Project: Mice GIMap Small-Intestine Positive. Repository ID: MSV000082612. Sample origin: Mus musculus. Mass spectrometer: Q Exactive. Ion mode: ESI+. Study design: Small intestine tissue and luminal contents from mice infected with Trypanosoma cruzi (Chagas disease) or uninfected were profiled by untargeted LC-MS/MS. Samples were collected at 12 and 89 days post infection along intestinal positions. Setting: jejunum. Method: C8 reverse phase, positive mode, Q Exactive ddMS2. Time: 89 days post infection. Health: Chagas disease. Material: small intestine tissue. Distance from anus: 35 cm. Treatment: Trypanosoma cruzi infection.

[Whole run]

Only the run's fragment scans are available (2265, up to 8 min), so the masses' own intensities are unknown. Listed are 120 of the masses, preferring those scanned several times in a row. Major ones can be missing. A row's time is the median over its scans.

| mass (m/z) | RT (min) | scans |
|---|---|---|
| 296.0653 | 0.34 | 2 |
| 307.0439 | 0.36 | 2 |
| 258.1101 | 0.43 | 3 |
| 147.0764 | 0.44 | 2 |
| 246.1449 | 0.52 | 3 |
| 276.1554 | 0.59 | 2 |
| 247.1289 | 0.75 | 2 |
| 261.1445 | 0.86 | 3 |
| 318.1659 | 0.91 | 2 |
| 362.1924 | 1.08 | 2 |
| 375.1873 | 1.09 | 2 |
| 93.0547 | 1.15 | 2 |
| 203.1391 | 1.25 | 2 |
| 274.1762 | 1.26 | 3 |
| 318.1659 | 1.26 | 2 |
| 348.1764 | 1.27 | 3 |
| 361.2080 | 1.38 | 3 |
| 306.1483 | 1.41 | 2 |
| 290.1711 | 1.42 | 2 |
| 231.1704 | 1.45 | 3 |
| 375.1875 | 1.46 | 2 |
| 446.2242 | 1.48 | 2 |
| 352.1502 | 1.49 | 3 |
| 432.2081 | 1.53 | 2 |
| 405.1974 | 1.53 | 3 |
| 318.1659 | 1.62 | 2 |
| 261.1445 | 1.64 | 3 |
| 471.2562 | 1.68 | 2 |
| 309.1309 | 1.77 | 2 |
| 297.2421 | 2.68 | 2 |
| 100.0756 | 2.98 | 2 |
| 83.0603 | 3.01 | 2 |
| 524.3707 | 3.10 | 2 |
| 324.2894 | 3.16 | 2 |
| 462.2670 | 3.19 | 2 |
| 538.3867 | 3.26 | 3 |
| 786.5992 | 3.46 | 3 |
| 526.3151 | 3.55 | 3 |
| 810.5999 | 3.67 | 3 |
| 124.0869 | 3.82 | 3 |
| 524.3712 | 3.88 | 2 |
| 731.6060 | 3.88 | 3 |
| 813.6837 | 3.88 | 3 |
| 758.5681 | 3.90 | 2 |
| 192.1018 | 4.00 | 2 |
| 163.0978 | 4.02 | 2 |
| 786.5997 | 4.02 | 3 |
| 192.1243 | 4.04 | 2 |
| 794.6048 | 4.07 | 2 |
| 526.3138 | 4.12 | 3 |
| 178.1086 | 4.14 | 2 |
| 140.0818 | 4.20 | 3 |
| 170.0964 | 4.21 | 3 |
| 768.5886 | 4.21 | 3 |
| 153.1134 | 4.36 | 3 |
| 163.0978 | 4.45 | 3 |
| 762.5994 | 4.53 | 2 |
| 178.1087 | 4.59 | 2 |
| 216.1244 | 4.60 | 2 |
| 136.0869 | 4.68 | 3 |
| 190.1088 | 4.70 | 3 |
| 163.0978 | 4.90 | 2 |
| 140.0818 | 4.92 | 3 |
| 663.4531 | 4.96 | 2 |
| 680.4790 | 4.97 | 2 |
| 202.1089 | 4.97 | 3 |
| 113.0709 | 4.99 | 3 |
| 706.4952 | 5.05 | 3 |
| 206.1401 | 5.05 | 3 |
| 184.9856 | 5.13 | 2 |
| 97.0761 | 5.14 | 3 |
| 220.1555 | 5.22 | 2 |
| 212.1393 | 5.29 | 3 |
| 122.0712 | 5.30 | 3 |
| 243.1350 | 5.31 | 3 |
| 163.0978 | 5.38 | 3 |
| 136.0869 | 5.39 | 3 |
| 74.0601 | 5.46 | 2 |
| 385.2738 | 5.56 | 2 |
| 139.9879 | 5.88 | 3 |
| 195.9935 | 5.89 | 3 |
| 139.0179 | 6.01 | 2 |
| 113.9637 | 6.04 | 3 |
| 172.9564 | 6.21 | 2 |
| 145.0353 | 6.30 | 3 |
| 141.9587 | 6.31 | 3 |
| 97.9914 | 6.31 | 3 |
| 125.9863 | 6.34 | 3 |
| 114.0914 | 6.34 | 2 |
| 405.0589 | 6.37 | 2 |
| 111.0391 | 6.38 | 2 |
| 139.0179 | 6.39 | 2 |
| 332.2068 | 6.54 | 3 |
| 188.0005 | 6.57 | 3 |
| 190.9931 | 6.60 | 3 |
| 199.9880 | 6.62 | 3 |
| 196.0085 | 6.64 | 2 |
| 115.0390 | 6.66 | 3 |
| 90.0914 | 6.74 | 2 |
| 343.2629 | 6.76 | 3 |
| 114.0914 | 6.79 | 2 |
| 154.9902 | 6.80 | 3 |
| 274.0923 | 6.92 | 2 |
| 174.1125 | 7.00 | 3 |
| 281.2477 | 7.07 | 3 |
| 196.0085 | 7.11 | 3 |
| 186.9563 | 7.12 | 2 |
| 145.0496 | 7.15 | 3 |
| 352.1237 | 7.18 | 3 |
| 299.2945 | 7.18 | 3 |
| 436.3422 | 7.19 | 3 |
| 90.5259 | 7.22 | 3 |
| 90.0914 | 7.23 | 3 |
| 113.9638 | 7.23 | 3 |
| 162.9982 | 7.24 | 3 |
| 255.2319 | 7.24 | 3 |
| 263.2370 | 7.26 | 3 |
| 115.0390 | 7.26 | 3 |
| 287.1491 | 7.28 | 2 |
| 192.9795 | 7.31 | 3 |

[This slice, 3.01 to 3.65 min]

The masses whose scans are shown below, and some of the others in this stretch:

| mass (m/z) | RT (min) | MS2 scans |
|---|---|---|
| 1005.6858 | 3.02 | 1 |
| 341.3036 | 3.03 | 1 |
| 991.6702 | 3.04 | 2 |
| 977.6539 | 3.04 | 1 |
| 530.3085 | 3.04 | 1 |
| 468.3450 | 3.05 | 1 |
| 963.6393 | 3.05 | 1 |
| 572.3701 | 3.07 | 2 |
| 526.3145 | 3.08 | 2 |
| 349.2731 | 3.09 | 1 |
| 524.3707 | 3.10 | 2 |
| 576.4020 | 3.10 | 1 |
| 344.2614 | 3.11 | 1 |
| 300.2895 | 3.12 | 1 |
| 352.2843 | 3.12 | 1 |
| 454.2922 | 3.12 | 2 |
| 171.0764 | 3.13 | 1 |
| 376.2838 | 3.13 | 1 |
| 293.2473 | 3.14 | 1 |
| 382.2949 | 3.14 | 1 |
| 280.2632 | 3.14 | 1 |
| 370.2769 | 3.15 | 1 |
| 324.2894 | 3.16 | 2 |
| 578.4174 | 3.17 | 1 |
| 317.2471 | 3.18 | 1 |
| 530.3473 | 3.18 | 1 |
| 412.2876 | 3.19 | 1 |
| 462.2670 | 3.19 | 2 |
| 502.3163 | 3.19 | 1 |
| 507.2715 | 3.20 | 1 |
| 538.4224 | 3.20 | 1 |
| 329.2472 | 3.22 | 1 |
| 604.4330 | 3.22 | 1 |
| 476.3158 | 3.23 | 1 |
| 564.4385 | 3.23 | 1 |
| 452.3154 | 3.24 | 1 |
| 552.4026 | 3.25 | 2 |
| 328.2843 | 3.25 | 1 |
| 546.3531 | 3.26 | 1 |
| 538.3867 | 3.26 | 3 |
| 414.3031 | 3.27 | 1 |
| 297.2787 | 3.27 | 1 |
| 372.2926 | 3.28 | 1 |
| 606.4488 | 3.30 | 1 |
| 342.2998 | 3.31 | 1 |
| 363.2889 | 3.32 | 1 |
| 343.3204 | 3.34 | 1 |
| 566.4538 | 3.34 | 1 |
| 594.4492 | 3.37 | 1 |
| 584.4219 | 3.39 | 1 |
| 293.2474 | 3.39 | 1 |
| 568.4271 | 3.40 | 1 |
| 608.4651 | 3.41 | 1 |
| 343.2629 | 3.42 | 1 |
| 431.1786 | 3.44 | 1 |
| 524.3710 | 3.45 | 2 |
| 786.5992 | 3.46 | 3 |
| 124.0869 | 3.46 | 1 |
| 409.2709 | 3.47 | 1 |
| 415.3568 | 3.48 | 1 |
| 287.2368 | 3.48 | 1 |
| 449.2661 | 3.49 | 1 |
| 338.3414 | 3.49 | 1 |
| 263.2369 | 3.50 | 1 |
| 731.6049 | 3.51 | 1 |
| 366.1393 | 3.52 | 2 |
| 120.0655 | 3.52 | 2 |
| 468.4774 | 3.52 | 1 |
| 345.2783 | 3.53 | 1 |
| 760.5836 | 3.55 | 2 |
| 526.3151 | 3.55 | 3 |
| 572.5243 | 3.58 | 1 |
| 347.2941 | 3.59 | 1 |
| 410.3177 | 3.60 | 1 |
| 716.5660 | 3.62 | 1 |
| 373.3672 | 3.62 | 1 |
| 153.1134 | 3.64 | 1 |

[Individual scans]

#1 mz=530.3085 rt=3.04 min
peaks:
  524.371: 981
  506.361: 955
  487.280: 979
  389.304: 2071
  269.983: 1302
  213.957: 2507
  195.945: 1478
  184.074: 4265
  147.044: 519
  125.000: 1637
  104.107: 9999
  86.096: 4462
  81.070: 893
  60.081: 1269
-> Tentative composition C23H49NO10P+. This ion alone may not settle the call. (p = 0.58).
Fragment ions: 60.081 = C3H10N+ | 81.070 = C6H9+ | 86.096 = C5H12N+ | 104.107 = C5H14NO+ | 125.000 = C2H6O4P+ | 147.044 = C9H7O2+ | 184.074 = C5H15NO4P+

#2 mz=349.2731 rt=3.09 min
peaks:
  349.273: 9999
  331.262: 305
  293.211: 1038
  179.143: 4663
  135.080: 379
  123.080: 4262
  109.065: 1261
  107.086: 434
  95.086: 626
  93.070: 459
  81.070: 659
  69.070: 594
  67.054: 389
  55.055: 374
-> [M+H]+ of C22H36O3; a weak lead is 12,15-Epoxy-13,14-dimethyleicosa-10,12,14-trienoic acid, CCCCCc1oc(C=CCCCCCCCCC(=O)O)c(C)c1C or something close to it. (p = 0.54). Class: Fatty Acyls.
Fragment ions: 55.055 = C4H7+ | 67.054 = C5H7+ | 69.070 = C5H9+ | 81.070 = C6H9+ | 93.070 = C7H9+ | 95.086 = C7H11+ | 107.086 = C8H11+ | 109.065 = C7H9O+ | 123.080 = C8H11O+ | 135.080 = C9H11O+ | 179.143 = C12H19O+ (C10H18O2 lost) | 293.211 = C18H29O3+ (C4H8 lost) | 331.262 = C22H35O2+ (H2O lost) | 349.273 = precursor

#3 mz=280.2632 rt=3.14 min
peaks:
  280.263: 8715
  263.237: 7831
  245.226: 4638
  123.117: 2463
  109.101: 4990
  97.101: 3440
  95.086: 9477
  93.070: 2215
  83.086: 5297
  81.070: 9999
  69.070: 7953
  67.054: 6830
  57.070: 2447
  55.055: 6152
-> Tentatively the lipid FA 18:2 amide (C18H33NO, [M+H]+). (p = 0.66).
Fragment ions: 55.055 = C4H7+ | 57.070 = C4H9+ | 67.054 = C5H7+ | 69.070 = C5H9+ | 81.070 = C6H9+ (C12H25NO lost) | 83.086 = C6H11+ (C12H23NO lost) | 93.070 = C7H9+ (C11H25NO lost) | 95.086 = C7H11+ (C11H23NO lost) | 97.101 = C7H13+ (C11H21NO lost) | 109.101 = C8H13+ (C10H21NO lost) | 123.117 = C9H15+ (C9H19NO lost) | 245.226 = C18H29+ (H2O + NH3 lost) | 263.237 = C18H31O+ (NH3 lost) | 280.263 = precursor

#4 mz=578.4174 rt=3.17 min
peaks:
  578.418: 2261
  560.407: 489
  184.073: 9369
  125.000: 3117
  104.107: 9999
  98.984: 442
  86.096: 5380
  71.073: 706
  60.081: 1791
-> LPC 22:1, C30H60NO7P, [M+H]+; lysophosphatidylcholine by its class-specific fragments. The chain is known only by its carbons and double bonds.
Fragment ions: 60.081 = C3H10N+ | 86.096 = C5H12N+ | 98.984 = H4O4P+ | 104.107 = C5H14NO+ | 125.000 = C2H6O4P+ | 184.073 = C5H15NO4P+ | 560.407 = C30H59NO6P+ (H2O lost) | 578.418 = precursor

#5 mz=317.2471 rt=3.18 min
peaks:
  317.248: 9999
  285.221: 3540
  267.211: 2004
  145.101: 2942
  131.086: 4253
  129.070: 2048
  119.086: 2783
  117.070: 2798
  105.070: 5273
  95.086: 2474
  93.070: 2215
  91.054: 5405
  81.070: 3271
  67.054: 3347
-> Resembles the [M+H-H2O]+ spectrum of FA 20:4;O (m/z 303.2319); the precursor differs by +CH2. That gives C21H33O2+. Likely change: one more CH2 (methylated form or homolog). The scaffold is a hypothesis.
Fragment ions: 67.054 = C5H7+ | 81.070 = C6H9+ | 91.054 = C7H7+ | 93.070 = C7H9+ | 95.086 = C7H11+ | 105.070 = C8H9+ | 117.070 = C9H9+ | 119.086 = C9H11+ (C12H22O2 lost) | 129.070 = C10H9+ (C11H24O2 lost) | 131.086 = C10H11+ (C11H22O2 lost) | 145.101 = C11H13+ (C10H20O2 lost) | 267.211 = C20H27+ | 285.221 = C20H29O+ (CH4O lost) | 317.248 = precursor

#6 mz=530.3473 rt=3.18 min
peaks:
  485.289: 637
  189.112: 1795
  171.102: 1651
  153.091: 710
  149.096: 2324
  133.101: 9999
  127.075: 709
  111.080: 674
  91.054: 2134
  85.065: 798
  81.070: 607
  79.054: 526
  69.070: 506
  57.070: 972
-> Likely formula C31H44O6 ([M+NH4]+, ion C31H48NO6+). (p = 0.90). Class: Benzene and substituted derivatives.
Fragment ions: 57.070 = C4H9+ | 69.070 = C5H9+ | 79.054 = C6H7+ | 81.070 = C6H9+ | 85.065 = C5H9O+ | 91.054 = C7H7+ | 111.080 = C7H11O+ | 127.075 = C7H11O2+ | 133.101 = C10H13+ | 149.096 = C10H13O+ | 153.091 = C9H13O2+ | 171.102 = C9H15O3+ | 189.112 = C9H17O4+ | 485.289 = C29H41O6+ (C2H7N lost)

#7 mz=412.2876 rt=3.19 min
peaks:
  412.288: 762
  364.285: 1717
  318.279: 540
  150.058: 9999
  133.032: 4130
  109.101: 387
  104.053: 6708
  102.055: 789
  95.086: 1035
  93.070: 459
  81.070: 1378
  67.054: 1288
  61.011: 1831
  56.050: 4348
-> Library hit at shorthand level: FA 18:2 amide of methionine | C23H41NO3S | [M+H]+. The chain is known only by its carbons and double bonds. Compound class: N-acyl amide.
Fragment ions: 56.050 = C3H6N+ | 61.011 = C2H5S+ | 67.054 = C5H7+ | 81.070 = C6H9+ | 93.070 = C7H9+ | 95.086 = C7H11+ | 102.055 = C4H8NO2+ | 104.053 = C4H10NS+ | 109.101 = C8H13+ | 133.032 = C5H9O2S+ | 150.058 = C5H12NO2S+ | 318.279 = C21H36NO+ (C2H6O2S lost) | 364.285 = C22H38NO3+ (CH4S lost) | 412.288 = precursor

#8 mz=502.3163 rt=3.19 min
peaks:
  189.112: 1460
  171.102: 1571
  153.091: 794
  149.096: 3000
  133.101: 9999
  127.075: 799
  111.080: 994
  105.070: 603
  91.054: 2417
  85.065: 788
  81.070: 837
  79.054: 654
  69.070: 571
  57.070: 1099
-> [M+NH4]+ of C29H40O6, probably CCCc1ccc(C2OC(C(O)CO)C3OC(c4ccc(CCC)cc4)OC(CCC)C3O2)cc1. (p = 0.80). Class: Benzene and substituted derivatives.
Fragment ions: 57.070 = C4H9+ | 69.070 = C5H9+ | 79.054 = C6H7+ | 81.070 = C6H9+ | 85.065 = C5H9O+ | 91.054 = C7H7+ benzyl/tropylium | 105.070 = C8H9+ | 111.080 = C7H11O+ | 127.075 = C7H11O2+ | 133.101 = C10H13+ | 149.096 = C10H13O+ | 153.091 = C9H13O2+ | 171.102 = C9H15O3+ | 189.112 = C9H17O4+
Ranked candidates for C29H40O6 [M+NH4]+: 0.80 CCCc1ccc(C2OC(C(O)CO)C3OC(c4ccc(CCC)cc4)OC(CCC)C3O2)cc1 | 0.20 none of these

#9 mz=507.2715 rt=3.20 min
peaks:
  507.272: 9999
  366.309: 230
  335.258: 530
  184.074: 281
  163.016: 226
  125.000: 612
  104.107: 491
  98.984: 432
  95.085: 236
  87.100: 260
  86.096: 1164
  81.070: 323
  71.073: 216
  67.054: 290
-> Appears at about the same time as scan 8, and together they fit one molecule, C29H40O6, as [M+NH4]+ there and [M+Na]+ here. From this scan alone: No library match. Formula: undetermined. Low-mass fragments fit 104.107 C5H14NO+, 95.085 C7H11+, 86.096 C5H12N+, 81.070 C6H9+, 67.054 C5H7+. Commonly read as 104.107 (choline), though other structures fit.

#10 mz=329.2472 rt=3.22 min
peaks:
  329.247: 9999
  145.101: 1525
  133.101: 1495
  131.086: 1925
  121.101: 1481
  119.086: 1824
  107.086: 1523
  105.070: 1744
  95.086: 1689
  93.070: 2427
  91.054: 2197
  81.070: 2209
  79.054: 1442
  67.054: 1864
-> Composition C22H33O2+; not identified further. (p = 1.00).
Fragment ions: 67.054 = C5H7+ | 79.054 = C6H7+ | 81.070 = C6H9+ | 91.054 = C7H7+ | 93.070 = C7H9+ | 95.086 = C7H11+ | 105.070 = C8H9+ | 107.086 = C8H11+ | 119.086 = C9H11+ | 121.101 = C9H13+ | 131.086 = C10H11+ (C12H22O2 lost) | 133.101 = C10H13+ (C12H20O2 lost) | 145.101 = C11H13+ (C11H20O2 lost) | 329.247 = precursor

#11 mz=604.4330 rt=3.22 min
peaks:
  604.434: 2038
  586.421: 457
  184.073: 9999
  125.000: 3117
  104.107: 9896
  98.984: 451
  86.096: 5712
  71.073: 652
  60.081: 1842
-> Level 3: LPC 24:2 | C32H62NO7P | [M+H]+.
Fragment ions: 60.081 = C3H10N+ | 86.096 = C5H12N+ | 98.984 = H4O4P+ | 104.107 = C5H14NO+ | 125.000 = C2H6O4P+ | 184.073 = C5H15NO4P+ | 604.434 = precursor

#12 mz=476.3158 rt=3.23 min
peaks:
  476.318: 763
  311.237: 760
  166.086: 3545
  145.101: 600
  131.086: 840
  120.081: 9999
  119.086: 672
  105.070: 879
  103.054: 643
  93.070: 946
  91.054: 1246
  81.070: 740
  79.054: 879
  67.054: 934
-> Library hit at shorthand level: FA 22:6 amide of phenylalanine | C31H41NO3 | [M+H]+.
Fragment ions: 67.054 = C5H7+ | 79.054 = C6H7+ | 81.070 = C6H9+ | 91.054 = C7H7+ | 93.070 = C7H9+ | 103.054 = C8H7+ | 105.070 = C8H9+ | 119.086 = C9H11+ | 120.081 = C8H10N+ | 131.086 = C10H11+ | 145.101 = C11H13+ | 166.086 = C9H12NO2+ | 476.318 = precursor

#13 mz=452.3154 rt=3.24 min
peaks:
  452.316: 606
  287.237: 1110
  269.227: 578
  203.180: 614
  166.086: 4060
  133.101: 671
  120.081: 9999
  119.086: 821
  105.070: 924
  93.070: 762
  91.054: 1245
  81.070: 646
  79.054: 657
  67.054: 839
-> Likely formula C29H41NO3 ([M+H]+, ion C29H42NO3+). (p = 0.99). Class: Carboxylic acids and derivatives.
Fragment ions: 67.054 = C5H7+ | 79.054 = C6H7+ | 81.070 = C6H9+ | 91.054 = C7H7+ | 93.070 = C7H9+ | 105.070 = C8H9+ | 119.086 = C9H11+ | 120.081 = C8H10N+ | 133.101 = C10H13+ | 166.086 = C9H12NO2+ | 203.180 = C15H23+ | 269.227 = C20H29+ (C9H13NO3 lost) | 287.237 = C20H31O+ (C9H11NO2 lost) | 452.316 = precursor

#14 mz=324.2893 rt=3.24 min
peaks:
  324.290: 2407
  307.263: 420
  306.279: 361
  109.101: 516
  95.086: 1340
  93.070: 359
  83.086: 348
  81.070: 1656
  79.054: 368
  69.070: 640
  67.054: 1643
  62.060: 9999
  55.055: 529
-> [M+H]+ of NAE 18:2, C20H37NO2. (p = 0.99).
Fragment ions: 55.055 = C4H7+ | 62.060 = C2H8NO+ | 67.054 = C5H7+ | 69.070 = C5H9+ | 81.070 = C6H9+ | 95.086 = C7H11+ | 109.101 = C8H13+ | 307.263 = C20H35O2+ (NH3 lost) | 324.290 = precursor

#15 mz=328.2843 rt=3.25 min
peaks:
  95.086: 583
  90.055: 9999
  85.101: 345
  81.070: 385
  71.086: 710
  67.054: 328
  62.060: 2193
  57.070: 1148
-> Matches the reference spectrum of Ala-C16:0. Formula C19H37NO3, ion [M+H]+, structure CCCCCCCCCCCCCCCC(=O)NC(C)C(=O)O. Branching and double-bond position are not determined by this spectrum.
Fragment ions: 57.070 = C4H9+ | 62.060 = C2H8NO+ | 67.054 = C5H7+ | 71.086 = C5H11+ | 81.070 = C6H9+ | 85.101 = C6H13+ | 90.055 = C3H8NO2+ | 95.086 = C7H11+

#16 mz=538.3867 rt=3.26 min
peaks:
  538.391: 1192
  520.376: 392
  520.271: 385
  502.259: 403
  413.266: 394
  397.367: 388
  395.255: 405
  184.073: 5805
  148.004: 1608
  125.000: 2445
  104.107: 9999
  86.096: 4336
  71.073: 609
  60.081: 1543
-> Level 3: LPC 19:0 | C27H56NO7P | [M+H]+. The spectrum gives chain length, not branching or attachment site.
Fragment ions: 60.081 = C3H10N+ | 86.096 = C5H12N+ | 104.107 = C5H14NO+ | 125.000 = C2H6O4P+ | 184.073 = C5H15NO4P+ | 395.255 = C19H40O6P+ (C8H17NO lost) | 538.391 = precursor

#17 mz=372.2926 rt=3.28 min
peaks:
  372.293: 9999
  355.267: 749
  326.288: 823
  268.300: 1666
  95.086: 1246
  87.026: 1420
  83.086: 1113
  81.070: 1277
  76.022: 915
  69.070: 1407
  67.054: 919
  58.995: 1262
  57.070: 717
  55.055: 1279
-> Likely formula C21H41NO2S ([M+H]+, ion C21H42NO2S+). (p = 0.91).
Fragment ions: 55.055 = C4H7+ | 57.070 = C4H9+ | 58.995 = C2H3S+ | 67.054 = C5H7+ | 69.070 = C5H9+ | 76.022 = C2H6NS+ | 81.070 = C6H9+ | 83.086 = C6H11+ | 87.026 = C4H7S+ | 95.086 = C7H11+ | 268.300 = C18H38N+ (C3H4O2S lost) | 326.288 = C20H40NS+ (CH2O2 lost) | 355.267 = C21H39O2S+ (NH3 lost) | 372.293 = precursor
Ranked candidates for C21H41NO2S [M+H]+: 0.20 CCCCCCCCCCCCCCCCCC1NC(C(=O)O)CS1 (in silico) | 0.80 none of these

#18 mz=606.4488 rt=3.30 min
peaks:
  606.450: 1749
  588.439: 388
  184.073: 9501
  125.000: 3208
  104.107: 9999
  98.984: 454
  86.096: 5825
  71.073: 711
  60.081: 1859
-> lysophosphatidylcholine; LPC 24:1; C32H64NO7P; [M+H]+. Double-bond position and branching are not determined.
Fragment ions: 60.081 = C3H10N+ | 86.096 = C5H12N+ | 98.984 = H4O4P+ | 104.107 = C5H14NO+ | 125.000 = C2H6O4P+ | 184.073 = C5H15NO4P+ | 606.450 = precursor

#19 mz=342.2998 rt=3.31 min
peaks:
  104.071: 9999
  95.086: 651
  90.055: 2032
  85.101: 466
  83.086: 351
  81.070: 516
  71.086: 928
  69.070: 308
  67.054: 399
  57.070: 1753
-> Likely formula C20H39NO3 ([M+H]+, ion C20H40NO3+). (p = 0.95).
Fragment ions: 57.070 = C4H9+ | 71.086 = C5H11+ | 81.070 = C6H9+ | 85.101 = C6H13+ | 90.055 = C3H8NO2+ | 95.086 = C7H11+ | 104.071 = C4H10NO2+

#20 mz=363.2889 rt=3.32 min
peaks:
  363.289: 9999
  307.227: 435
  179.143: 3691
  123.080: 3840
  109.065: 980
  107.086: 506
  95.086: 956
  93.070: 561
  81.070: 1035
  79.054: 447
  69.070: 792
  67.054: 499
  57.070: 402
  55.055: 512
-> [M+H]+ of C23H38O3; a weak lead is methyl 11-(3,4-dimethyl-5-pentylfuran-2-yl)undec-10-enoate, CCCCCc1oc(C=CCCCCCCCCC(=O)OC)c(C)c1C or something close to it. (p = 0.57). Class: Fatty Acyls.
Fragment ions: 55.055 = C4H7+ | 57.070 = C4H9+ | 67.054 = C5H7+ | 69.070 = C5H9+ | 79.054 = C6H7+ | 81.070 = C6H9+ | 93.070 = C7H9+ | 95.086 = C7H11+ | 107.086 = C8H11+ | 109.065 = C7H9O+ | 123.080 = C8H11O+ | 179.143 = C12H19O+ (C11H20O2 lost) | 307.227 = C19H31O3+ (C4H8 lost) | 363.289 = precursor

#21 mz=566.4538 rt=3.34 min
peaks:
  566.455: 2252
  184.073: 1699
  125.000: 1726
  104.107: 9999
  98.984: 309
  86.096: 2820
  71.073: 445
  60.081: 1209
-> Composition C30H65NO6P+; not identified further. (p = 1.00). Class: Glycerophospholipids.
Fragment ions: 60.081 = C3H10N+ | 86.096 = C5H12N+ | 104.107 = C5H14NO+ | 125.000 = C2H6O4P+ | 184.073 = C5H15NO4P+ | 566.455 = precursor

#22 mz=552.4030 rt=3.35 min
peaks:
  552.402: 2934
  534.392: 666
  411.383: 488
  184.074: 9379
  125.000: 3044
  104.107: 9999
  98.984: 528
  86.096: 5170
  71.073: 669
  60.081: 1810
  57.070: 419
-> LPC 20:0, C28H58NO7P, [M+H]+; lysophosphatidylcholine by its class-specific fragments. Branching and the place of the chain on the backbone are not determined.
Fragment ions: 57.070 = C4H9+ | 60.081 = C3H10N+ | 86.096 = C5H12N+ | 98.984 = H4O4P+ | 104.107 = C5H14NO+ | 125.000 = C2H6O4P+ | 184.074 = C5H15NO4P+ | 411.383 = C26H51O3+ (C2H8NO4P lost) | 534.392 = C28H57NO6P+ (H2O lost) | 552.402 = precursor

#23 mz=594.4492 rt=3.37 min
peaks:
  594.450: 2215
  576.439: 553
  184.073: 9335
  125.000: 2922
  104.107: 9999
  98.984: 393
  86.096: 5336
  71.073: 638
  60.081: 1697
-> LPC 23:0, C31H64NO7P, [M+H]+; lysophosphatidylcholine by its class-specific fragments.
Fragment ions: 60.081 = C3H10N+ | 86.096 = C5H12N+ | 104.107 = C5H14NO+ | 125.000 = C2H6O4P+ | 184.073 = C5H15NO4P+ | 576.439 = C31H63NO6P+ (H2O lost) | 594.450 = precursor

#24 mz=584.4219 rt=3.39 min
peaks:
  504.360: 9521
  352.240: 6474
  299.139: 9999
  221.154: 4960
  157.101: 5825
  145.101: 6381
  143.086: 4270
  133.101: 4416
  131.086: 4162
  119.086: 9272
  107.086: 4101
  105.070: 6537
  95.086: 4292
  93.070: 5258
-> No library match. Formula: undetermined. Low-mass fragments fit 157.101 C12H13+, 145.101 C11H13+, 143.086 C11H11+, 133.101 C10H13+, 131.086 C10H11+, 119.086 C9H11+, 107.086 C8H11+, 105.070 C8H9+, 95.086 C7H11+, 93.070 C7H9+.

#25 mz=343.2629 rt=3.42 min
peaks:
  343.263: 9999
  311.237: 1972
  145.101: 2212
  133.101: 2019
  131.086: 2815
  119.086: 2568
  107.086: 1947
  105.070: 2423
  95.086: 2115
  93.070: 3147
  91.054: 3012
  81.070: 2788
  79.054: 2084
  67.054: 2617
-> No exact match. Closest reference: 2-Androstenone, CC12CCC3C(CCC4CC=CCC43C)C1CCC2=O ([M+H]+ 273.2213), shifted by +70.0419 (+C4H6O). Likely C23H34O2, observed as [M+H]+. The link is tentative.
Fragment ions: 67.054 = C5H7+ | 79.054 = C6H7+ | 81.070 = C6H9+ | 91.054 = C7H7+ | 93.070 = C7H9+ | 95.086 = C7H11+ | 105.070 = C8H9+ | 107.086 = C8H11+ | 119.086 = C9H11+ | 131.086 = C10H11+ | 133.101 = C10H13+ | 145.101 = C11H13+ (C12H22O2 lost) | 343.263 = precursor

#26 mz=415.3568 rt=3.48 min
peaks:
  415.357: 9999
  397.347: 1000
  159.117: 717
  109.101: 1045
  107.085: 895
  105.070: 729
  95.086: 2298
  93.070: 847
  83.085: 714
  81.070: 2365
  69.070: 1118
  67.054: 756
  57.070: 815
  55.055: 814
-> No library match. Formula: undetermined. Precursor loses H2O to 397.347. Low-mass fragments fit 159.117 C12H15+, 109.101 C8H13+, 107.085 C8H11+, 105.070 C8H9+, 95.086 C7H11+, 93.070 C7H9+, 83.085 C6H11+, 81.070 C6H9+, 69.070 C5H9+, 67.054 C5H7+, 57.070 C4H9+, 55.055 C4H7+.

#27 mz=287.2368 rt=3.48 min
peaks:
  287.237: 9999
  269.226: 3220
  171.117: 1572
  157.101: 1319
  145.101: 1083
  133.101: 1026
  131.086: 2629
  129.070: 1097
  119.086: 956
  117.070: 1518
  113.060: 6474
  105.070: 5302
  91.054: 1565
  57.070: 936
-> Composition C20H31O+; not identified further. (p = 1.00).
Fragment ions: 57.070 = C4H9+ | 91.054 = C7H7+ (C13H24O lost) | 105.070 = C8H9+ (C12H22O lost) | 117.070 = C9H9+ (C11H22O lost) | 119.086 = C9H11+ (C11H20O lost) | 129.070 = C10H9+ (C10H22O lost) | 131.086 = C10H11+ (C10H20O lost) | 133.101 = C10H13+ (C10H18O lost) | 145.101 = C11H13+ (C9H18O lost) | 157.101 = C12H13+ (C8H18O lost) | 171.117 = C13H15+ (C7H16O lost) | 269.226 = C20H29+ (H2O lost) | 287.237 = precursor

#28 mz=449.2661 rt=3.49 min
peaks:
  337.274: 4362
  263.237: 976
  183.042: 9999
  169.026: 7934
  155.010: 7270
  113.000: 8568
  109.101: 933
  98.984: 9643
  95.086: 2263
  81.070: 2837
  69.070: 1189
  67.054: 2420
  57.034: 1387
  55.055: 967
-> Likely formula C22H41O7P ([M+H]+, ion C22H42O7P+). (p = 0.82).
Fragment ions: 55.055 = C4H7+ | 57.034 = C3H5O+ | 67.054 = C5H7+ | 69.070 = C5H9+ | 81.070 = C6H9+ | 95.086 = C7H11+ | 98.984 = H4O4P+ | 109.101 = C8H13+ | 113.000 = CH6O4P+ | 155.010 = C3H8O5P+ | 169.026 = C4H10O5P+ | 183.042 = C5H12O5P+ | 263.237 = C18H31O+ (C4H11O6P lost) | 337.274 = C21H37O3+ (CH5O4P lost)
Ranked candidates for C22H41O7P [M+H]+: 0.44 CCCCCC=CCC=CCCCCCCCC(=O)OCC(O)COP(=O)(O)OC | 0.05 CCCCCC=CCC=CCCCCCCCC(=O)OC(CO)COP(=O)(O)OC (in silico) | 0.51 none of these

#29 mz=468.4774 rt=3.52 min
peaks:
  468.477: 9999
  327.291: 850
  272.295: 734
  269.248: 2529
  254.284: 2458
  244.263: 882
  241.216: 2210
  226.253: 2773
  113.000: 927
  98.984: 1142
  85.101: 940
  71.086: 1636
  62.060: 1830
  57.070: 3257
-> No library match. Formula candidates: C30H62NO2+, score 0.70. If right, neutral C30H61NO2, [M+H]+. If C30H62NO2+: peaks explained: 272.295 C17H38NO+, 269.248 C17H33O2+, 254.284 C17H36N+, 244.263 C15H34NO+, 241.216 C15H29O2+, 226.253 C15H32N+, 85.101 C6H13+, 71.086 C5H11+, 62.060 C2H8NO+, 57.070 C4H9+.

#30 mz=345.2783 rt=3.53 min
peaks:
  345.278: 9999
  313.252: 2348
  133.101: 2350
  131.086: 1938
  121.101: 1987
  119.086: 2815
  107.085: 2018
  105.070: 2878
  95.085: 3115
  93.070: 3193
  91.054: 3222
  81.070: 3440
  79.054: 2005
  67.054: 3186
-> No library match. Formula: undetermined. Precursor loses CH4O to 313.252. Low-mass fragments fit 133.101 C10H13+, 131.086 C10H11+, 121.101 C9H13+, 119.086 C9H11+, 107.085 C8H11+, 105.070 C8H9+, 95.085 C7H11+, 93.070 C7H9+, 91.054 C7H7+, 81.070 C6H9+, 79.054 C6H7+, 67.054 C5H7+. Commonly read as 91.054 (benzyl or tropylium), though other structures fit.

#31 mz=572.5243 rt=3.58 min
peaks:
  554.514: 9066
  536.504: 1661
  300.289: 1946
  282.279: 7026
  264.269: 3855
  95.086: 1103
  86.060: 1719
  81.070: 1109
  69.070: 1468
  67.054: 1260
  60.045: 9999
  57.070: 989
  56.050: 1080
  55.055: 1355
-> Likely formula C34H69NO5 ([M+H]+, ion C34H70NO5+). (p = 0.97). Class: Sphingolipids.
Fragment ions: 55.055 = C4H7+ | 56.050 = C3H6N+ | 57.070 = C4H9+ | 60.045 = C2H6NO+ | 67.054 = C5H7+ | 69.070 = C5H9+ | 81.070 = C6H9+ | 86.060 = C4H8NO+ | 95.086 = C7H11+ | 264.269 = C18H34N+ | 282.279 = C18H36NO+ | 300.289 = C18H38NO2+ | 536.504 = C34H66NO3+ (2 H2O lost) | 554.514 = C34H68NO4+ (H2O lost)

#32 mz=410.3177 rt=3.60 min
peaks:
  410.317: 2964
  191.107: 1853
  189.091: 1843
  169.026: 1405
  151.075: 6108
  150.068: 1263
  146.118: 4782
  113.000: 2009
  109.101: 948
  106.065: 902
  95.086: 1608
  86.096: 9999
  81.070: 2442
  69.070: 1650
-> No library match. Formula candidates: C24H45NO2P+, score 0.17. Low-mass fragments fit 146.118 C7H16NO2+, 109.101 C8H13+, 106.065 C7H8N+, 95.086 C7H11+, 86.096 C5H12N+, 81.070 C6H9+, 69.070 C5H9+. Commonly read as 86.096 (leucine or isoleucine immonium), though other structures fit.

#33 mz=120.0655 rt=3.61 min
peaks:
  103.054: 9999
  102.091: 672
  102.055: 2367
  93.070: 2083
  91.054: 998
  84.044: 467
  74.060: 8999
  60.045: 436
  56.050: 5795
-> Likely formula C4H9NO3 ([M+H]+, ion C4H10NO3+). (p = 0.97). Class: Carboxylic acids and derivatives.
Fragment ions: 56.050 = C3H6N+ (CH2O2 + H2O lost) | 60.045 = C2H6NO+ (C2H4O2 lost) | 74.060 = C3H8NO+ (CH2O2 lost) | 84.044 = C4H6NO+ (2 H2O lost) | 102.055 = C4H8NO2+ (H2O lost)
Ranked candidates for C4H9NO3 [M+H]+: 0.44 threonine, CC(O)C(N)C(=O)O | 0.07 O=C(O)CNCCO | 0.49 none of these

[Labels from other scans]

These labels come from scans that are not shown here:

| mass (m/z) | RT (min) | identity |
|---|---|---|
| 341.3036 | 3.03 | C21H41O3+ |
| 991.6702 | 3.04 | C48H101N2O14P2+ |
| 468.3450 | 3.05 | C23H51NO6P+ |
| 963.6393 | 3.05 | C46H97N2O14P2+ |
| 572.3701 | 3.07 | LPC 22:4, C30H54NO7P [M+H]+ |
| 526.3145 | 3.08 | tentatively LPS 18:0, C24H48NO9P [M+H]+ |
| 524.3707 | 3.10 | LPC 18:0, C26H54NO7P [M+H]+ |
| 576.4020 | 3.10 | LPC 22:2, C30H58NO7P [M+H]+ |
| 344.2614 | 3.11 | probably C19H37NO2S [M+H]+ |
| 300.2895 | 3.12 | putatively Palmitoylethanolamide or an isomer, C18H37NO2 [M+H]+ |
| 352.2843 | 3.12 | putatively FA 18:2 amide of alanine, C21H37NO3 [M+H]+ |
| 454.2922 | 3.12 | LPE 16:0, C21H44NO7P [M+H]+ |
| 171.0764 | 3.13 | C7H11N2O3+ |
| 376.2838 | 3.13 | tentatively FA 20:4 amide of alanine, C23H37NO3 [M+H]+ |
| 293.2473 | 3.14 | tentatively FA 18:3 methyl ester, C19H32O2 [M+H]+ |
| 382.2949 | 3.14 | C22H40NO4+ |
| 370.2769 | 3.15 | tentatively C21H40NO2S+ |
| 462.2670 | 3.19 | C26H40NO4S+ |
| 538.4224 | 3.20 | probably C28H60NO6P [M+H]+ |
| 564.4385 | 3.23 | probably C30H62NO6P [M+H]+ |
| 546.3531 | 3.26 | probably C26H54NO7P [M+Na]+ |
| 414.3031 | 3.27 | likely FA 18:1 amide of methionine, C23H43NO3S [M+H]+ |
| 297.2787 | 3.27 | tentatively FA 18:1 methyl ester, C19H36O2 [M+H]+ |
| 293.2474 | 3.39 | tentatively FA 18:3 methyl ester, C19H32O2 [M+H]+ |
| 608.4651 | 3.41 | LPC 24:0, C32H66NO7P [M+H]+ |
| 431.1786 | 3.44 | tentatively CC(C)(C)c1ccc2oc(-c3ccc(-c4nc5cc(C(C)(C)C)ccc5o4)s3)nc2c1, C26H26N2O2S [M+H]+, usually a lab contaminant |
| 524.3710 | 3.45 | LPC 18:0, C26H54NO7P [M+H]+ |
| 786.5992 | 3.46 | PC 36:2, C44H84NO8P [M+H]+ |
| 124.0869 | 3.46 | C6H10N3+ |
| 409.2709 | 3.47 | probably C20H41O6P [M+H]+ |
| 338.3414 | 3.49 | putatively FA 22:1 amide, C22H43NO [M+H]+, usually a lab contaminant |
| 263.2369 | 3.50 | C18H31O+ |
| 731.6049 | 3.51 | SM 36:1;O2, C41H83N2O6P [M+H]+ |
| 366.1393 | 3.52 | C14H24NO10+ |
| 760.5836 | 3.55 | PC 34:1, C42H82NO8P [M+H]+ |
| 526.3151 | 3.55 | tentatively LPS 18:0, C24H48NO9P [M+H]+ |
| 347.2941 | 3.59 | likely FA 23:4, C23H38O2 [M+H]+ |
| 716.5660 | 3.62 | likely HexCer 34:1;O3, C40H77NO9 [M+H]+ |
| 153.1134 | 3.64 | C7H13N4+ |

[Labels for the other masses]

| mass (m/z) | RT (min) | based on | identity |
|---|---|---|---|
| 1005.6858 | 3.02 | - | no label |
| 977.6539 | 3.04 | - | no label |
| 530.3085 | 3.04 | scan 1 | tentatively C23H49NO10P+ |
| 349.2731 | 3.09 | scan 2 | tentatively 12,15-Epoxy-13,14-dimethyleicosa-10,12,14-trienoic acid or an isomer, C22H36O3 [M+H]+ |
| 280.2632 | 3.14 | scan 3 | tentatively FA 18:2 amide, C18H33NO [M+H]+ |
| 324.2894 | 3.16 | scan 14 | NAE 18:2, C20H37NO2 [M+H]+ |
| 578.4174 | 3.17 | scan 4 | LPC 22:1, C30H60NO7P [M+H]+ |
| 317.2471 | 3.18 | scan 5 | C21H33O2+ |
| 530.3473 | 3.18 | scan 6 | probably C31H44O6 [M+NH4]+ |
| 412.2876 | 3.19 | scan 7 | putatively FA 18:2 amide of methionine, C23H41NO3S [M+H]+ |
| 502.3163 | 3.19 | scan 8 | likely CCCc1ccc(C2OC(C(O)CO)C3OC(c4ccc(CCC)cc4)OC(CCC)C3O2)cc1, C29H40O6 [M+NH4]+ |
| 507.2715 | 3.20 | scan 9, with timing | probably [M+Na]+ of the molecule that gives 502.3163 (C29H40O6) |
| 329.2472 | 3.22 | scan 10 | C22H33O2+ |
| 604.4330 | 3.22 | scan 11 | LPC 24:2, C32H62NO7P [M+H]+ |
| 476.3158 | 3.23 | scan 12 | putatively FA 22:6 amide of phenylalanine, C31H41NO3 [M+H]+ |
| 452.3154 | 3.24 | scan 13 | probably C29H41NO3 [M+H]+ |
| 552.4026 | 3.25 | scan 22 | LPC 20:0, C28H58NO7P [M+H]+ |
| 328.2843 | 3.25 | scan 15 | putatively Ala-C16:0 or an isomer, C19H37NO3 [M+H]+ |
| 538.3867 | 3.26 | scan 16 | LPC 19:0, C27H56NO7P [M+H]+ |
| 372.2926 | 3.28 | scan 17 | probably C21H41NO2S [M+H]+ |
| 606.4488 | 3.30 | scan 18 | LPC 24:1, C32H64NO7P [M+H]+ |
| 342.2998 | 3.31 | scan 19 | probably C20H39NO3 [M+H]+ |
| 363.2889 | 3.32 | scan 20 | tentatively methyl 11-(3,4-dimethyl-5-pentylfuran-2-yl)undec-10-enoate or an isomer, C23H38O3 [M+H]+ |
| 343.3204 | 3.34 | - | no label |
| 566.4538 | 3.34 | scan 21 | C30H65NO6P+ |
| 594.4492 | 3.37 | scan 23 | LPC 23:0, C31H64NO7P [M+H]+ |
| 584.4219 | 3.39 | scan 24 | no label |
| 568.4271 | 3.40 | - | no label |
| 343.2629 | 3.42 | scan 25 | probably C23H34O2 [M+H]+ |
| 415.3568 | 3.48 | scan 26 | no label |
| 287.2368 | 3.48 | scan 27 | C20H31O+ |
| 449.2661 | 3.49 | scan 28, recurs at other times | probably C22H41O7P [M+H]+ (perhaps background, or a peak's tail) |
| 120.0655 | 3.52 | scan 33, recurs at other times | probably C4H9NO3 [M+H]+ (perhaps background, or a peak's tail) |
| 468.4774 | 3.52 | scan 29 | no label |
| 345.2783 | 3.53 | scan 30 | no label |
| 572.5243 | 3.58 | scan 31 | probably C34H69NO5 [M+H]+ |
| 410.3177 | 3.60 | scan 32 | no label |
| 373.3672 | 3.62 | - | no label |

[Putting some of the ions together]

- At 3.19 min, 2 masses probably come from one molecule, likely CCCc1ccc(C2OC(C(O)CO)C3OC(c4ccc(CCC)cc4)OC(CCC)C3O2)cc1 (C29H40O6): 502.3163 [M+NH4]+ and 507.2715 [M+Na]+.